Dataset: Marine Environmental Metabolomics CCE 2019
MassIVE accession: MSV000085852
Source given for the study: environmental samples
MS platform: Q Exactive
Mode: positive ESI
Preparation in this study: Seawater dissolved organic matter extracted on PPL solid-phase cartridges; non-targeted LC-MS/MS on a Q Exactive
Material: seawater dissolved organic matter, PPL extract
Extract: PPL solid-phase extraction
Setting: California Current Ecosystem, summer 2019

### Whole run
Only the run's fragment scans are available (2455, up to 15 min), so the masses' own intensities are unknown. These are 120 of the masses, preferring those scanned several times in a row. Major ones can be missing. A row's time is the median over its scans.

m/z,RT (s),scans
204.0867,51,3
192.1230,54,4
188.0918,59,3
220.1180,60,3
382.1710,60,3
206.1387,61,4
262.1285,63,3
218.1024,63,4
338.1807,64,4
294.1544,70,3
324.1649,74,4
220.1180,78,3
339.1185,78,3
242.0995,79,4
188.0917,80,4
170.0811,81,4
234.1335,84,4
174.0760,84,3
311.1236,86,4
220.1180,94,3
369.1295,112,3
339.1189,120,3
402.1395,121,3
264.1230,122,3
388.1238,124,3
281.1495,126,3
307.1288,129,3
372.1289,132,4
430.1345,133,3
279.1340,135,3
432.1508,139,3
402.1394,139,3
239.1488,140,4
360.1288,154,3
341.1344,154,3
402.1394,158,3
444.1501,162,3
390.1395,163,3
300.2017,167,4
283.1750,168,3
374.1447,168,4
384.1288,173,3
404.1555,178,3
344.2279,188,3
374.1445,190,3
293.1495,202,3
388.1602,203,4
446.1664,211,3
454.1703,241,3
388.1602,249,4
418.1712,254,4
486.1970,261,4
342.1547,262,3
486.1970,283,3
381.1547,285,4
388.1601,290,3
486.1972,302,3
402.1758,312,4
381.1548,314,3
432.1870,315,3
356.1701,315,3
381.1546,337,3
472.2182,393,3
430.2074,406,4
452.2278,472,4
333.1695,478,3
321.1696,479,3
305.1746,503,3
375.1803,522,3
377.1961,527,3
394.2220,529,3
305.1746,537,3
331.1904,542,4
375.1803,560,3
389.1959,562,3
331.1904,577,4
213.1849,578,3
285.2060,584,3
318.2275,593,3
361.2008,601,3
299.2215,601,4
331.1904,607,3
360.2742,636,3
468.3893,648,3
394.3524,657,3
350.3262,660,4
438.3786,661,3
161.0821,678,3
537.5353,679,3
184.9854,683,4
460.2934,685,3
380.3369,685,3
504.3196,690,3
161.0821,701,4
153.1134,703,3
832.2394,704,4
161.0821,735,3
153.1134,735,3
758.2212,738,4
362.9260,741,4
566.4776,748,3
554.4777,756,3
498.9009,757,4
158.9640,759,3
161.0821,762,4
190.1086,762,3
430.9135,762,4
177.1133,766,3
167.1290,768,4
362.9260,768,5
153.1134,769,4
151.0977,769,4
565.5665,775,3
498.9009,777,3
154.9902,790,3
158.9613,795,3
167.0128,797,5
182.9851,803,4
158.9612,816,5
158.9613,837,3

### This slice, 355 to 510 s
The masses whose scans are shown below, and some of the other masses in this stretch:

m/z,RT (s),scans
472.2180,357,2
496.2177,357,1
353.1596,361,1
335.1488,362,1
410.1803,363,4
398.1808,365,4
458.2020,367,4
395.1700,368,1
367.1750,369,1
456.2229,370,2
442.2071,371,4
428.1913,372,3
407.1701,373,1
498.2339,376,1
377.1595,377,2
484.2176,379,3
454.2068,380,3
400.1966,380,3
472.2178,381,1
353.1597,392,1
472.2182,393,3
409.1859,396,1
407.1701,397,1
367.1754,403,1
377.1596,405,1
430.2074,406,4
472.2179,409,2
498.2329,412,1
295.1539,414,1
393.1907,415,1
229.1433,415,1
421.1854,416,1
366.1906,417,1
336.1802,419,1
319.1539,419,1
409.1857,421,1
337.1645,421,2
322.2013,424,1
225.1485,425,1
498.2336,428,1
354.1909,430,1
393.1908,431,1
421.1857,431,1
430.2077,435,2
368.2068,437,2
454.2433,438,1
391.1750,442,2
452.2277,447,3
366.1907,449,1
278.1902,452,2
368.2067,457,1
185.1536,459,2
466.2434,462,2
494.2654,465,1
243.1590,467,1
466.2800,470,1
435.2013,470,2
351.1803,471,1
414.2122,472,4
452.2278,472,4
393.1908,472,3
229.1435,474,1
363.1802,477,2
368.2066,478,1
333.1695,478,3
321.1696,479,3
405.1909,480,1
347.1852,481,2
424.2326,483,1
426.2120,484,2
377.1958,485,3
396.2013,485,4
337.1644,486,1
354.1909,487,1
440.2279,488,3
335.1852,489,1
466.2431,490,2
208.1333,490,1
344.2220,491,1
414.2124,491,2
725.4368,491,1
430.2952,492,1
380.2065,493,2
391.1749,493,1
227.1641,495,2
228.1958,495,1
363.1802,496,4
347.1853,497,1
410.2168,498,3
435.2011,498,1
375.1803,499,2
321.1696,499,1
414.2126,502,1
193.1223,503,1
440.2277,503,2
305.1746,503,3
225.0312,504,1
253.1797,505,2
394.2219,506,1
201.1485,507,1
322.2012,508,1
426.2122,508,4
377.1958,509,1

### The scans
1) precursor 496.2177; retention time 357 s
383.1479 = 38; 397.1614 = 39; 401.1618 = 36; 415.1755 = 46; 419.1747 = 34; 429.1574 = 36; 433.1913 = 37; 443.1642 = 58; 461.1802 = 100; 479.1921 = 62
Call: Likely formula C24H30O10 ([M+NH4]+, ion C24H34NO10+).
Fragment ions:
479.1921: C24H31O10+
415.1755: C23H27O7+
401.1618: C22H25O7+

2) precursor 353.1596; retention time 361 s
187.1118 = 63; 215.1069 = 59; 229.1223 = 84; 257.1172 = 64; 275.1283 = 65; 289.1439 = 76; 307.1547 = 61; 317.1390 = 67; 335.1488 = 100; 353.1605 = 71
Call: Likely formula C18H24O7 ([M+H]+, ion C18H25O7+).
Fragment ions:
353.1605: C18H25O7+ precursor
317.1390: C18H21O5+
307.1547: C17H23O5+
289.1439: C17H21O4+
275.1283: C16H19O4+
257.1172: C16H17O3+
229.1223: C15H17O2+
215.1069: C14H15O2+
187.1118: C13H15O+

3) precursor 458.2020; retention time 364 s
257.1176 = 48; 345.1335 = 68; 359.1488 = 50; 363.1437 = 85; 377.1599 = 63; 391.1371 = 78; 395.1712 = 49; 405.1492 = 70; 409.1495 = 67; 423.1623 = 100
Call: Likely formula C21H28O10 ([M+NH4]+, ion C21H32NO10+).

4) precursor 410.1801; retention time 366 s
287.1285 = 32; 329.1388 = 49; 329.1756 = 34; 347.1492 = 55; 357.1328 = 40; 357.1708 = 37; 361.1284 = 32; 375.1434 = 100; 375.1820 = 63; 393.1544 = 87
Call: Likely formula C20H24O8 ([M+NH4]+, ion C20H28NO8+).
Fragment ions:
393.1544: C20H25O8+
361.1284: C19H21O7+
347.1492: C19H23O6+
329.1388: C19H21O5+
287.1285: C17H19O4+

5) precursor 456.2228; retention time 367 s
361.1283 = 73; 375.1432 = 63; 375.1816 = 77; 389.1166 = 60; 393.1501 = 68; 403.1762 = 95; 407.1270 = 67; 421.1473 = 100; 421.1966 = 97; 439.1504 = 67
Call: The ion is C22H34NO9+. A better scan would help confirm this.

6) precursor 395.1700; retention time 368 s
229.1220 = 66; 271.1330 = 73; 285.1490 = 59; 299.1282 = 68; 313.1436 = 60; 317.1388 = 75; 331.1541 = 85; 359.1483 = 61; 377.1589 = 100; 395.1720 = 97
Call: Likely formula C20H26O8 ([M+H]+, ion C20H27O8+).
Fragment ions:
395.1720: C20H27O8+ precursor
331.1541: C19H23O5+
317.1388: C18H21O5+
313.1436: C19H21O4+
299.1282: C18H19O4+
285.1490: C18H21O3+
271.1330: C17H19O3+

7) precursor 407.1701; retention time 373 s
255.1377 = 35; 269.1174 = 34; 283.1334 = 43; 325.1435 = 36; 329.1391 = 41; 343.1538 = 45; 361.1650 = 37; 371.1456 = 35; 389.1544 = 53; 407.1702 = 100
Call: Likely formula C21H26O8 ([M+H]+, ion C21H27O8+).
Fragment ions:
407.1702: C21H27O8+ precursor
361.1650: C20H25O6+
329.1391: C19H21O5+
325.1435: C20H21O4+
283.1334: C18H19O3+
269.1174: C17H17O3+

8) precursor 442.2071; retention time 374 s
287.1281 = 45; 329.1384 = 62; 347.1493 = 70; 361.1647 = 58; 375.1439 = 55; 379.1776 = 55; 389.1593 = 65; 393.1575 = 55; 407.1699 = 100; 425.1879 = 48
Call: Likely formula C21H28O9 ([M+NH4]+, ion C21H32NO9+).

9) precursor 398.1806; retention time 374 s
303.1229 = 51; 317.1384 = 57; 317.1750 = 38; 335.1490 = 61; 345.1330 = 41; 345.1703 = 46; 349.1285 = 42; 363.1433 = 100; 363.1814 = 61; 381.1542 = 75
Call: Likely formula C19H24O8 ([M+NH4]+, ion C19H28NO8+).
Fragment ions:
349.1285: C18H21O7+
335.1490: C18H23O6+
317.1384: C18H21O5+
303.1229: C17H19O5+

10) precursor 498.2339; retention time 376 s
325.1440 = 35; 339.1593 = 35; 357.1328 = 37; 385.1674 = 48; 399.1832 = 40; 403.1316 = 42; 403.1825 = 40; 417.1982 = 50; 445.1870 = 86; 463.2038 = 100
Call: Ion formula probably C24H36NO10+.

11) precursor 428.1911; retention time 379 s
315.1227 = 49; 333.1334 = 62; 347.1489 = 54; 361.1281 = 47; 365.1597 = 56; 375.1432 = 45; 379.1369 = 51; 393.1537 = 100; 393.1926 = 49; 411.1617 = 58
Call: Likely formula C20H26O9 ([M+NH4]+, ion C20H30NO9+).
Fragment ions:
365.1597: C19H25O7+
347.1489: C19H23O6+
333.1334: C18H21O6+
315.1227: C18H19O5+

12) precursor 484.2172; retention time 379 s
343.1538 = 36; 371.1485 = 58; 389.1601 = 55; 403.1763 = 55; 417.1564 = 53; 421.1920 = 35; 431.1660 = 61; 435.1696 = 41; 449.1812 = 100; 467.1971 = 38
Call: Likely formula C23H30O10 ([M+NH4]+, ion C23H34NO10+).

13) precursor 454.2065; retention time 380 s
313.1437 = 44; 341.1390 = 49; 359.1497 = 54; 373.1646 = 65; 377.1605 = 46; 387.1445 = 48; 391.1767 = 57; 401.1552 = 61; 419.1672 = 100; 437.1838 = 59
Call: Likely formula C22H28O9 ([M+NH4]+, ion C22H32NO9+).
Fragment ions:
391.1767: C21H27O7+
387.1445: C21H23O7+
377.1605: C20H25O7+
373.1646: C21H25O6+
359.1497: C20H23O6+
341.1390: C20H21O5+
313.1437: C19H21O4+

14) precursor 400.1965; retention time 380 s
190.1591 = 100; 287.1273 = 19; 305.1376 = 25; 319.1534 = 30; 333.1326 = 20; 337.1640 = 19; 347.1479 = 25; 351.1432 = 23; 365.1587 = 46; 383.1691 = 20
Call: The ion is C19H30NO8+. A better scan would help confirm this.

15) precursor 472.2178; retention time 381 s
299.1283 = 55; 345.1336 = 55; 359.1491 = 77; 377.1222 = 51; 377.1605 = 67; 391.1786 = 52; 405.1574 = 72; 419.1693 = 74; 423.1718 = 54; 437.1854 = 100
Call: Likely formula C22H30O10 ([M+NH4]+, ion C22H34NO10+).

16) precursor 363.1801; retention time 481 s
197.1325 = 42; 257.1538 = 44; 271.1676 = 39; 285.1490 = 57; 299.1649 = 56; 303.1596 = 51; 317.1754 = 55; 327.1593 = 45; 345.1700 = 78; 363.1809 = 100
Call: Likely formula C20H26O6 ([M+H]+, ion C20H27O6+).
Fragment ions:
363.1809: C20H27O6+ precursor
345.1700: C20H25O5+
327.1593: C20H23O4+
317.1754: C19H25O4+
303.1596: C18H23O4+
299.1649: C19H23O3+
285.1490: C18H21O3+
257.1538: C17H21O2+
197.1325: C15H17+

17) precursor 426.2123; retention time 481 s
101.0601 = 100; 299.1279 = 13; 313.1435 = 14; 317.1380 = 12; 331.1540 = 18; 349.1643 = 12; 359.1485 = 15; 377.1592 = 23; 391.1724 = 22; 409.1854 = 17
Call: Likely formula C21H28O8 ([M+NH4]+, ion C21H32NO8+).
Fragment ions:
331.1540: C19H23O5+
313.1435: C19H21O4+
299.1279: C18H19O4+
101.0601: C5H9O2+

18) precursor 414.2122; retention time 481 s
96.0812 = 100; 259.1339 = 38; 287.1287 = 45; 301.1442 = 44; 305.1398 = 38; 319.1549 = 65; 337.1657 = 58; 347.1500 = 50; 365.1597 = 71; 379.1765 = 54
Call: The ion is C20H32NO8+.
Fragment ions:
379.1765: C20H27O7+
365.1597: C19H25O7+
347.1500: C19H23O6+
337.1657: C18H25O6+
319.1549: C18H23O5+
305.1398: C17H21O5+
301.1442: C18H21O4+
287.1287: C17H19O4+

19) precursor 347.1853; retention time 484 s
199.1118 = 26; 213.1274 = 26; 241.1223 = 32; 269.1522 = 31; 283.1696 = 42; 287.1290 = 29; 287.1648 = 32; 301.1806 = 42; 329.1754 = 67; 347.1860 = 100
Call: The ion is C20H27O5+.
Fragment ions:
347.1860: C20H27O5+ precursor
329.1754: C20H25O4+
301.1806: C19H25O3+
287.1648: C18H23O3+
287.1290: C17H19O4+
283.1696: C19H23O2+
241.1223: C16H17O2+
213.1274: C15H17O+
199.1118: C14H15O+

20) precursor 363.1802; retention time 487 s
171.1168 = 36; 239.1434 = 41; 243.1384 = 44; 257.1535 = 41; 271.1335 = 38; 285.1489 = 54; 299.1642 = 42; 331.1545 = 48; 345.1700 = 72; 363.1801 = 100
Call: The ion is C20H27O6+.
Fragment ions:
363.1801: C20H27O6+ precursor
345.1700: C20H25O5+
331.1545: C19H23O5+
299.1642: C19H23O3+
285.1489: C18H21O3+
271.1335: C17H19O3+
257.1535: C17H21O2+
243.1384: C16H19O2+
239.1434: C17H19O+
171.1168: C13H15+

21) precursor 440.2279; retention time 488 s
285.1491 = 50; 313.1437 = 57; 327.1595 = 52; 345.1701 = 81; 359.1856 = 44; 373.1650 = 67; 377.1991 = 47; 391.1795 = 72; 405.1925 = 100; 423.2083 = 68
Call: Likely formula C22H30O8 ([M+NH4]+, ion C22H34NO8+).
Fragment ions:
405.1925: C22H29O7+
373.1650: C21H25O6+
359.1856: C21H27O5+
345.1701: C20H25O5+
327.1595: C20H23O4+
313.1437: C19H21O4+

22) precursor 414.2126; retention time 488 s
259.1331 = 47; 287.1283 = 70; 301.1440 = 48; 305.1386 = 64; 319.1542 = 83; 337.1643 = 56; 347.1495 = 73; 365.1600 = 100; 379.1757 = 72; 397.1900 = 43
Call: Likely formula C20H28O8 ([M+NH4]+, ion C20H32NO8+).
Fragment ions:
379.1757: C20H27O7+
365.1600: C19H25O7+
347.1495: C19H23O6+
319.1542: C18H23O5+
305.1386: C17H21O5+
301.1440: C18H21O4+
287.1283: C17H19O4+

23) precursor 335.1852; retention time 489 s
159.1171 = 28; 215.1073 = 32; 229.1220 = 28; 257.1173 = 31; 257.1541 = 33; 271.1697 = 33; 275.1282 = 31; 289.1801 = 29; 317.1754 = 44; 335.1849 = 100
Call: The ion is C19H27O5+.
Fragment ions:
335.1849: C19H27O5+ precursor
317.1754: C19H25O4+
289.1801: C18H25O3+
275.1282: C16H19O4+
271.1697: C18H23O2+
257.1541: C17H21O2+
257.1173: C16H17O3+
215.1073: C14H15O2+
159.1171: C12H15+

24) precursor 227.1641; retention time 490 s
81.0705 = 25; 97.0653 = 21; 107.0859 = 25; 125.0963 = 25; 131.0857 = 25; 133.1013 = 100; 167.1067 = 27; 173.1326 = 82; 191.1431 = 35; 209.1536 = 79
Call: The ion is C13H23O3+.
Fragment ions:
209.1536: C13H21O2+
191.1431: C13H19O+
173.1326: C13H17+
167.1067: C10H15O2+
133.1013: C10H13+
131.0857: C10H11+
125.0963: C8H13O+
107.0859: C8H11+
97.0653: C6H9O+
81.0705: C6H9+

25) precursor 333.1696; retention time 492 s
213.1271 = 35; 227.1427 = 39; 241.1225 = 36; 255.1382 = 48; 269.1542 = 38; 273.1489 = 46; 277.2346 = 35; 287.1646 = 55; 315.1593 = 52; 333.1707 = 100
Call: The ion is C19H25O5+.
Fragment ions:
333.1707: C19H25O5+ precursor
315.1593: C19H23O4+
287.1646: C18H23O3+
273.1489: C17H21O3+
269.1542: C18H21O2+
255.1382: C17H19O2+
241.1225: C16H17O2+

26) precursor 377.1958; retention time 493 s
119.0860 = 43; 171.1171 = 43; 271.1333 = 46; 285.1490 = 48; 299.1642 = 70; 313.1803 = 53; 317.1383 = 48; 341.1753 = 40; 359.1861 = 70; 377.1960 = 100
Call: The ion is C21H29O6+.
Fragment ions:
377.1960: C21H29O6+ precursor
359.1861: C21H27O5+
341.1753: C21H25O4+
317.1383: C18H21O5+
313.1803: C20H25O3+
299.1642: C19H23O3+
285.1490: C18H21O3+
271.1333: C17H19O3+
171.1171: C13H15+
119.0860: C9H11+

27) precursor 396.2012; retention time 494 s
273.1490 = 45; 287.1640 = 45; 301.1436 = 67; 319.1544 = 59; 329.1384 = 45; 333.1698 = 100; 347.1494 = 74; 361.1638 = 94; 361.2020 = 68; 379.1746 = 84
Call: Likely formula C20H26O7 ([M+NH4]+, ion C20H30NO7+).
Fragment ions:
347.1494: C19H23O6+
333.1698: C19H25O5+
329.1384: C19H21O5+
319.1544: C18H23O5+
301.1436: C18H21O4+
273.1490: C17H21O3+

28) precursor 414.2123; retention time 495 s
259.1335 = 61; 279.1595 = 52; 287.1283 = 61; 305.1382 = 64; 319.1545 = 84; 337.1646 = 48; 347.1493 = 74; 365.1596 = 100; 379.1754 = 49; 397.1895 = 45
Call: Likely formula C20H28O8 ([M+NH4]+, ion C20H32NO8+).
Fragment ions:
379.1754: C20H27O7+
365.1596: C19H25O7+
347.1493: C19H23O6+
337.1646: C18H25O6+
319.1545: C18H23O5+
287.1283: C17H19O4+
279.1595: C16H23O4+

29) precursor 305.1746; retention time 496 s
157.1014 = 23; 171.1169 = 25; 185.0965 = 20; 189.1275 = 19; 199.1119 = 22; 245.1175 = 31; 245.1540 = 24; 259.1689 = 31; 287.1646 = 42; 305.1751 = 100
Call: The ion is C18H25O4+.
Fragment ions:
305.1751: C18H25O4+ precursor
287.1646: C18H23O3+
245.1540: C16H21O2+
245.1175: C15H17O3+
199.1119: C14H15O+
189.1275: C13H17O+
185.0965: C13H13O+
171.1169: C13H15+
157.1014: C12H13+

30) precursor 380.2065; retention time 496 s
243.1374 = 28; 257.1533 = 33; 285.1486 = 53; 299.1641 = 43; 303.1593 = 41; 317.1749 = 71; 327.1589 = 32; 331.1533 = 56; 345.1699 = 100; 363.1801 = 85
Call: Likely formula C20H26O6 ([M+NH4]+, ion C20H30NO6+).
Fragment ions:
345.1699: C20H25O5+
317.1749: C19H25O4+
303.1593: C18H23O4+
285.1486: C18H21O3+

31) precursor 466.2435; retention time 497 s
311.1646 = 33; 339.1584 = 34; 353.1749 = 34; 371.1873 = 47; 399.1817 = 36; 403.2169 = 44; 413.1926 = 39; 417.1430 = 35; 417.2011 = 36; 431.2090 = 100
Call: Likely formula C24H32O8 ([M+NH4]+, ion C24H36NO8+).
Fragment ions:
431.2090: C24H31O7+
399.1817: C23H27O6+
371.1873: C22H27O5+
353.1749: C22H25O4+

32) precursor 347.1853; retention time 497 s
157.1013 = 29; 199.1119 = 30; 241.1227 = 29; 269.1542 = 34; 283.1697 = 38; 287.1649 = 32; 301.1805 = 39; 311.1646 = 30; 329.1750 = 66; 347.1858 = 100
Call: The ion is C20H27O5+.
Fragment ions:
347.1858: C20H27O5+ precursor
329.1750: C20H25O4+
311.1646: C20H23O3+
301.1805: C19H25O3+
287.1649: C18H23O3+
283.1697: C19H23O2+
269.1542: C18H21O2+
241.1227: C16H17O2+
199.1119: C14H15O+
157.1013: C12H13+

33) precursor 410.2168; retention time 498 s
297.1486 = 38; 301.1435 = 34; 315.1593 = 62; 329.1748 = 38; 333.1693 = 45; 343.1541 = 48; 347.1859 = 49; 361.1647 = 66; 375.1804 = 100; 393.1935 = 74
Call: Likely formula C21H28O7 ([M+NH4]+, ion C21H32NO7+).
Fragment ions:
375.1804: C21H27O6+
361.1647: C20H25O6+
347.1859: C20H27O5+
343.1541: C20H23O5+
329.1748: C20H25O4+
315.1593: C19H23O4+
301.1435: C18H21O4+
297.1486: C19H21O3+

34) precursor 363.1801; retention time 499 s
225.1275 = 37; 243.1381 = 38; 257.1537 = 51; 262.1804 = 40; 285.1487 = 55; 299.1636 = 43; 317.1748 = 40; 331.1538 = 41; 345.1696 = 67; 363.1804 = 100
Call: The ion is C20H27O6+.
Fragment ions:
363.1804: C20H27O6+ precursor
345.1696: C20H25O5+
317.1748: C19H25O4+
285.1487: C18H21O3+
257.1537: C17H21O2+
243.1381: C16H19O2+
225.1275: C16H17O+

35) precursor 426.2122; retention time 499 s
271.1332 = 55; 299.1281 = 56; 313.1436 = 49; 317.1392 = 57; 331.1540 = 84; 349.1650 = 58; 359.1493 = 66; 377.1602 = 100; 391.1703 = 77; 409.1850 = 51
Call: Likely formula C21H28O8 ([M+NH4]+, ion C21H32NO8+).
Fragment ions:
377.1602: C20H25O7+
359.1493: C20H23O6+
349.1650: C19H25O6+
331.1540: C19H23O5+
317.1392: C18H21O5+
313.1436: C19H21O4+
299.1281: C18H19O4+

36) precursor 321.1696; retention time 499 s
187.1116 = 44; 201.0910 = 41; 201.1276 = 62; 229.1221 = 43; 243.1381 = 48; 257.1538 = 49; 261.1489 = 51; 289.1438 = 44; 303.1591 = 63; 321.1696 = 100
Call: Likely formula C18H24O5 ([M+H]+, ion C18H25O5+).
Fragment ions:
321.1696: C18H25O5+ precursor
303.1591: C18H23O4+
289.1438: C17H21O4+
261.1489: C16H21O3+
257.1538: C17H21O2+
243.1381: C16H19O2+
229.1221: C15H17O2+
201.1276: C14H17O+
201.0910: C13H13O2+
187.1116: C13H15O+

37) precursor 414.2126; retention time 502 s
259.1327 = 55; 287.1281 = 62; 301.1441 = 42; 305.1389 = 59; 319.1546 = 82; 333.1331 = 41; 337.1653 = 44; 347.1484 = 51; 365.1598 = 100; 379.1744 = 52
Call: Likely formula C20H28O8 ([M+NH4]+, ion C20H32NO8+).
Fragment ions:
365.1598: C19H25O7+
337.1653: C18H25O6+
319.1546: C18H23O5+
305.1389: C17H21O5+
301.1441: C18H21O4+
287.1281: C17H19O4+

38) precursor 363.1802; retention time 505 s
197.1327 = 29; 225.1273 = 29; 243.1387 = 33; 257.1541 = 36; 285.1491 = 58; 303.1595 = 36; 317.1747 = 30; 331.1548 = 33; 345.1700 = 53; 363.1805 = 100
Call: The ion is C20H27O6+.
Fragment ions:
363.1805: C20H27O6+ precursor
345.1700: C20H25O5+
331.1548: C19H23O5+
317.1747: C19H25O4+
303.1595: C18H23O4+
285.1491: C18H21O3+
257.1541: C17H21O2+
243.1387: C16H19O2+
225.1273: C16H17O+
197.1327: C15H17+

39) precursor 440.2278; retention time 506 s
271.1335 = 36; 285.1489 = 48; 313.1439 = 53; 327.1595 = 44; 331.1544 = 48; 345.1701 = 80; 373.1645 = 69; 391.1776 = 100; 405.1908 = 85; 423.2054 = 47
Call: Likely formula C22H30O8 ([M+NH4]+, ion C22H34NO8+).
Fragment ions:
405.1908: C22H29O7+
391.1776: C21H27O7+
345.1701: C20H25O5+
331.1544: C19H23O5+
327.1595: C20H23O4+
313.1439: C19H21O4+

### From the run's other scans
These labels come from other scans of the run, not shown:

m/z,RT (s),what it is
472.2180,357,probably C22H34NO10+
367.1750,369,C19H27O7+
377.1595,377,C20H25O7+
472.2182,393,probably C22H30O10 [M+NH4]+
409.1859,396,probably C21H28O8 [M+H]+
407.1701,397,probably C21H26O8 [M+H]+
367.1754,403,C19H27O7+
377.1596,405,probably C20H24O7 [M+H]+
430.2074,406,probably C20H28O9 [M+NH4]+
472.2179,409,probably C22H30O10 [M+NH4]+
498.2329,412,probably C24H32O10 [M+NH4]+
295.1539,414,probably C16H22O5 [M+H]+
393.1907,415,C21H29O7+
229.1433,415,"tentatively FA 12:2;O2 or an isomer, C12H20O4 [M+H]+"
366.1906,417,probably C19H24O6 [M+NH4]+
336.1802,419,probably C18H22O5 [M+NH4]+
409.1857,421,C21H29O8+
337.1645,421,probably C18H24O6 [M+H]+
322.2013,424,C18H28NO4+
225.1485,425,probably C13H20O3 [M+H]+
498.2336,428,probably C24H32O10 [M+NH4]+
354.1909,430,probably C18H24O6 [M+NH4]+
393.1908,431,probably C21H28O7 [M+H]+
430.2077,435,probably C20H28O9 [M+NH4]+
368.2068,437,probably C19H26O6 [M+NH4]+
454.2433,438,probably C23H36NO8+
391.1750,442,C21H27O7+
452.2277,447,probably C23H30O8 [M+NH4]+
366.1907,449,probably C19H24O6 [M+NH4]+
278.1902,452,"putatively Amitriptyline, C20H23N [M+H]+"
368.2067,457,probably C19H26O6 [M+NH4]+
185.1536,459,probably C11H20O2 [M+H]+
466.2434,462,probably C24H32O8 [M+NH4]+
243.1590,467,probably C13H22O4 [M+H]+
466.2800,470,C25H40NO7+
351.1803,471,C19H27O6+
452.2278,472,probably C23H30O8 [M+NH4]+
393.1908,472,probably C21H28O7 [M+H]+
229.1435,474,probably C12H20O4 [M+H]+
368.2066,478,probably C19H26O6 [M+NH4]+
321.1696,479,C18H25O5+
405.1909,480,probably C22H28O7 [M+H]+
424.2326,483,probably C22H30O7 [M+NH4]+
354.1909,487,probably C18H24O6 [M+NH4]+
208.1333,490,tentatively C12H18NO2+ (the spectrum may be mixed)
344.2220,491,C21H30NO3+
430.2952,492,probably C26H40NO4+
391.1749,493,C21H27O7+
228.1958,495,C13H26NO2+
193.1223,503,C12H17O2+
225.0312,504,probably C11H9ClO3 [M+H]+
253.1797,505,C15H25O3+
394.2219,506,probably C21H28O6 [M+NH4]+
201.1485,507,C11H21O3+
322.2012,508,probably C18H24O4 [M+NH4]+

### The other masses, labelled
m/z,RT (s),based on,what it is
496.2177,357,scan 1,probably C24H30O10 [M+NH4]+
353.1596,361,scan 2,probably C18H24O7 [M+H]+
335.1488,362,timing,probably [M+H-H2O]+ of the molecule that gives 353.1596 (C18H24O7)
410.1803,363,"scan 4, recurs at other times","probably C20H24O8 [M+NH4]+ (perhaps background, or a peak's tail)"
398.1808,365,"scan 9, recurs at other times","probably C19H24O8 [M+NH4]+ (perhaps background, or a peak's tail)"
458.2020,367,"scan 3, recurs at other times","probably C21H28O10 [M+NH4]+ (perhaps background, or a peak's tail)"
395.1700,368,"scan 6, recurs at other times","probably C20H26O8 [M+H]+ (perhaps background, or a peak's tail)"
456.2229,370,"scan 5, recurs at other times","probably C22H34NO9+ (perhaps background, or a peak's tail)"
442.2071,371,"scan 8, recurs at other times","probably C21H28O9 [M+NH4]+ (perhaps background, or a peak's tail)"
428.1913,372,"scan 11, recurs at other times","probably C20H26O9 [M+NH4]+ (perhaps background, or a peak's tail)"
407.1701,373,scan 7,probably C21H26O8 [M+H]+
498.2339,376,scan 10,tentatively C24H36NO10+
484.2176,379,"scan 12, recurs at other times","probably C23H30O10 [M+NH4]+ (perhaps background, or a peak's tail)"
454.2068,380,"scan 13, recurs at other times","probably C22H28O9 [M+NH4]+ (perhaps background, or a peak's tail)"
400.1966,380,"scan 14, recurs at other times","probably C19H30NO8+ (perhaps background, or a peak's tail)"
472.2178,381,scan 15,probably C22H30O10 [M+NH4]+
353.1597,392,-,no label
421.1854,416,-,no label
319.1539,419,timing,probably [M+H]+ of the molecule that gives 336.1802 (C18H22O5)
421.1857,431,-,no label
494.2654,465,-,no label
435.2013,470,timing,probably [M+H]+ of the molecule that gives 452.2278 (C23H30O8)
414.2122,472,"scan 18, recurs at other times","C20H32NO8+ (perhaps background, or a peak's tail)"
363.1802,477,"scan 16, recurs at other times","probably C20H26O6 [M+H]+ (perhaps background, or a peak's tail)"
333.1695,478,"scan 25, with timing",probably [M+H-H2O]+ of the molecule that gives 368.2066 (C19H26O6)
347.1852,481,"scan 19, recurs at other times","C20H27O5+ (perhaps background, or a peak's tail)"
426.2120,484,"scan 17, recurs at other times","probably C21H28O8 [M+NH4]+ (perhaps background, or a peak's tail)"
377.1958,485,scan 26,C21H29O6+
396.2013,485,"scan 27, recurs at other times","probably C20H26O7 [M+NH4]+ (perhaps background, or a peak's tail)"
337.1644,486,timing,probably [M+H]+ of the molecule that gives 354.1909 (C18H24O6)
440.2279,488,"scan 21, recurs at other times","probably C22H30O8 [M+NH4]+ (perhaps background, or a peak's tail)"
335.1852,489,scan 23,C19H27O5+
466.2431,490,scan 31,probably C24H32O8 [M+NH4]+
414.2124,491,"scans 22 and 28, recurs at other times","probably C20H28O8 [M+NH4]+ (perhaps background, or a peak's tail)"
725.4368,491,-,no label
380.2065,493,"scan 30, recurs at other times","probably C20H26O6 [M+NH4]+ (perhaps background, or a peak's tail)"
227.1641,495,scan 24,C13H23O3+
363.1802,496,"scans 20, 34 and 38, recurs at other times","C20H27O6+ (perhaps background, or a peak's tail)"
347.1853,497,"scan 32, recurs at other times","C20H27O5+ (perhaps background, or a peak's tail)"
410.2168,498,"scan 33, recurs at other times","probably C21H28O7 [M+NH4]+ (perhaps background, or a peak's tail)"
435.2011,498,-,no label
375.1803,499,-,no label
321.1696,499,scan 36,probably C18H24O5 [M+H]+
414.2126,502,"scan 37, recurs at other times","probably C20H28O8 [M+NH4]+ (perhaps background, or a peak's tail)"
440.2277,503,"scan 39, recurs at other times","probably C22H30O8 [M+NH4]+ (perhaps background, or a peak's tail)"
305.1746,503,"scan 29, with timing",probably [M+H]+ of the molecule that gives 322.2012 (C18H24O4)
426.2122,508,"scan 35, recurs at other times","probably C21H28O8 [M+NH4]+ (perhaps background, or a peak's tail)"
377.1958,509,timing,probably [M+H]+ of the molecule that gives 394.2219 (C21H28O6)

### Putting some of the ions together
- At 361 s, 2 masses probably come from one molecule, C18H24O7: 353.1596 [M+H]+ and 335.1488 [M+H-H2O]+.
- At 419 s, 2 masses probably come from one molecule, C18H22O5: 336.1802 [M+NH4]+ and 319.1539 [M+H]+.
- At 472 s, 2 masses probably come from one molecule, C23H30O8: 452.2278 [M+NH4]+ and 435.2013 [M+H]+.
- At 478 s, 2 masses probably come from one molecule, C19H26O6: 368.2066 [M+NH4]+ and 333.1695 [M+H-H2O]+.
- At 487 s, 2 masses probably come from one molecule, C18H24O6: 354.1909 [M+NH4]+ and 337.1644 [M+H]+.
- At 506 s, 2 masses probably come from one molecule, C21H28O6: 394.2219 [M+NH4]+ and 377.1958 [M+H]+.
- At 508 s, 2 masses probably come from one molecule, C18H24O4: 322.2012 [M+NH4]+ and 305.1746 [M+H]+.